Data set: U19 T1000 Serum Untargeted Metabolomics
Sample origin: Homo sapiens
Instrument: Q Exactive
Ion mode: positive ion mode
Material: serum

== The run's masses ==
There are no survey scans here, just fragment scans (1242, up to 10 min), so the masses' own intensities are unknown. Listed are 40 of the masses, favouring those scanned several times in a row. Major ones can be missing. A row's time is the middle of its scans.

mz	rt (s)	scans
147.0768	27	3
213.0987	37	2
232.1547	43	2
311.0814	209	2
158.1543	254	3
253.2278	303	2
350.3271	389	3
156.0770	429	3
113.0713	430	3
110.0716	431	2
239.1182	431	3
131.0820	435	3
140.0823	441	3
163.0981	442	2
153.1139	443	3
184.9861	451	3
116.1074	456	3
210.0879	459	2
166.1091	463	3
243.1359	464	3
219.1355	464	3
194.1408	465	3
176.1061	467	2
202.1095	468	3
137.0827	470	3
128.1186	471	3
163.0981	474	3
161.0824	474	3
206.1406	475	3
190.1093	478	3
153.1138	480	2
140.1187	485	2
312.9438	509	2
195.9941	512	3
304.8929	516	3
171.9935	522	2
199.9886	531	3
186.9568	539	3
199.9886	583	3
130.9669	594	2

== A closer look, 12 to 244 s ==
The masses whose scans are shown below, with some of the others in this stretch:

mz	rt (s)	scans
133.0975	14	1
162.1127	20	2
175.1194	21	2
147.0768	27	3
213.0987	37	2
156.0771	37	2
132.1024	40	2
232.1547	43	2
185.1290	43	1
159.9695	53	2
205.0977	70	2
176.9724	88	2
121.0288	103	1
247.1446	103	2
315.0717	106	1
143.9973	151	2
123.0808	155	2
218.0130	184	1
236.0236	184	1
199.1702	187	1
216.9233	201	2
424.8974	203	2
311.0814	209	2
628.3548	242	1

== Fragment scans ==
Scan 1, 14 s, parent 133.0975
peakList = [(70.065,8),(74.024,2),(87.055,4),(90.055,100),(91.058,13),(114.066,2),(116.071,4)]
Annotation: C5H13N2O2+; most likely C5H12N2O2 as [M+H]+. No structure assigned. Likely class: Carboxylic acids and derivatives.
Structure candidates for C5H12N2O2 [M+H]+, most likely first: 2-(1-aminoethylamino)propanoic acid, CC(N)NC(C)C(=O)O, p=0.48 | 2-aminoethyl (2S)-2-aminopropanoate, CC(N)C(=O)OCCN, p=0.04 | 2-aminoethyl 2-(methylamino)acetate, CNCC(=O)OCCN, p=0.03 | not listed, p=0.45
Fragment ions: 70.065 C4H8N+ loss of CH5NO2 | 87.055 C3H7N2O+ loss of C2H6O | 90.055 C3H8NO2+ loss of C2H5N

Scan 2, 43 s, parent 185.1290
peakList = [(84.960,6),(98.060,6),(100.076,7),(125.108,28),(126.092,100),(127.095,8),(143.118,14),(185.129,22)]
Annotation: Ion formula C9H17N2O2+; adduct and structure open.
Fragment ions: 98.060 C5H8NO+ loss of C4H9NO | 100.076 C5H10NO+ loss of C4H7NO | 125.108 C7H13N2+ loss of C2H4O2 | 126.092 C7H12NO+ loss of C2H5NO | 143.118 C7H15N2O+ loss of C2H2O | 185.129 precursor

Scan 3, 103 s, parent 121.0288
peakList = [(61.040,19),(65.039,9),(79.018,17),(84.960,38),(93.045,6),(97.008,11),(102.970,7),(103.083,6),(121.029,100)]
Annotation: Ion formula C7H5O2+; adduct and structure open. Another ion of the same compound would help confirm this.

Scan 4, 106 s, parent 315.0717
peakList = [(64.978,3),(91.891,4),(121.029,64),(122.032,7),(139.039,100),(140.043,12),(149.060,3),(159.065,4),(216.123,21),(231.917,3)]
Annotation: C13H15O9+; most likely C13H14O9 as [M+H]+. No structure assigned. Likely class: Organooxygen compounds.
Structure candidates for C13H14O9 [M+H]+, most likely first: 1-Salicylate glucuronide, O=C(O)c1ccccc1OC1OC(C(=O)O)C(O)C(O)C1O, p=0.06 | Salicylacyl glucuronide, O=C(OC1OC(C(=O)O)C(O)C(O)C1O)c1ccccc1O, p=0.04 | not listed, p=0.90
Fragment ions: 121.029 C7H5O2+ | 139.039 C7H7O3+

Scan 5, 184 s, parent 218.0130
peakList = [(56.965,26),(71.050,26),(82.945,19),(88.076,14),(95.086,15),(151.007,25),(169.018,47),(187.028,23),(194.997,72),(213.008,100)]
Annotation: Likely metal adduct ion.

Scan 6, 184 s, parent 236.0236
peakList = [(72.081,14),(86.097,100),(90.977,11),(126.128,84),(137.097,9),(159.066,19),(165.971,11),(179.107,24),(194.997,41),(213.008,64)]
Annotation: No confident match or formula.

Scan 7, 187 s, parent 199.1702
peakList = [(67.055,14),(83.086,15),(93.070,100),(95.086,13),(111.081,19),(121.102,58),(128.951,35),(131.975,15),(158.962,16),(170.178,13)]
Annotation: C12H23O2+; most likely C12H22O2 as [M+H]+. No structure assigned.
Fragment ions: 67.055 C5H7+ | 83.086 C6H11+ | 93.070 C7H9+ | 95.086 C7H11+ | 111.081 C7H11O+ loss of C5H12O | 121.102 C9H13+

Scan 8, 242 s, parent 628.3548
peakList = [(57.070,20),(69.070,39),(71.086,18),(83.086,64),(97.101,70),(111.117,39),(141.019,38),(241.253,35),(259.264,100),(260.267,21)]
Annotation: C28H54NO14+; most likely C28H50O14 as [M+NH4]+. No structure assigned. Likely class: Fatty Acyls.
Fragment ions: 57.070 C4H9+ | 69.070 C5H9+ | 71.086 C5H11+ | 83.086 C6H11+ | 97.101 C7H13+ | 111.117 C8H15+ | 141.019 C6H5O4+ | 241.253 C16H33O+ | 259.264 C16H35O2+

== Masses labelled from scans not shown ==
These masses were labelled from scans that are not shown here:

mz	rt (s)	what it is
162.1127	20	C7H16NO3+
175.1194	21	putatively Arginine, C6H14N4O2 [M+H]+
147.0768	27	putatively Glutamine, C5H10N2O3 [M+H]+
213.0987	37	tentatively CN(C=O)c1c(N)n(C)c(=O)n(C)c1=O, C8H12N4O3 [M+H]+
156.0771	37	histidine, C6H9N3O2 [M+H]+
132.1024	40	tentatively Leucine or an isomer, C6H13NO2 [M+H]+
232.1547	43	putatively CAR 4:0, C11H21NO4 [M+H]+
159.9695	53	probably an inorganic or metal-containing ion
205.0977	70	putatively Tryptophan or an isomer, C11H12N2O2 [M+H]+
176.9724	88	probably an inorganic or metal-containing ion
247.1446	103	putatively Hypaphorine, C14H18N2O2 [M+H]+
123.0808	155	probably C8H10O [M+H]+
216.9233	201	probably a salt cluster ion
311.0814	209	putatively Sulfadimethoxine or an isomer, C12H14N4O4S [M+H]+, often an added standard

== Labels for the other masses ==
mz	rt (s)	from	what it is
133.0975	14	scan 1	probably C5H12N2O2 [M+H]+
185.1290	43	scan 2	C9H17N2O2+
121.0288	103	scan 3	probably C7H5O2+
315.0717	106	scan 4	probably C13H14O9 [M+H]+
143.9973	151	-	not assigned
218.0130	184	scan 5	probably a metal adduct ion
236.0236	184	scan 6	not assigned
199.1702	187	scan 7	probably C12H22O2 [M+H]+
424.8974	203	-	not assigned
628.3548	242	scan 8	probably C28H50O14 [M+NH4]+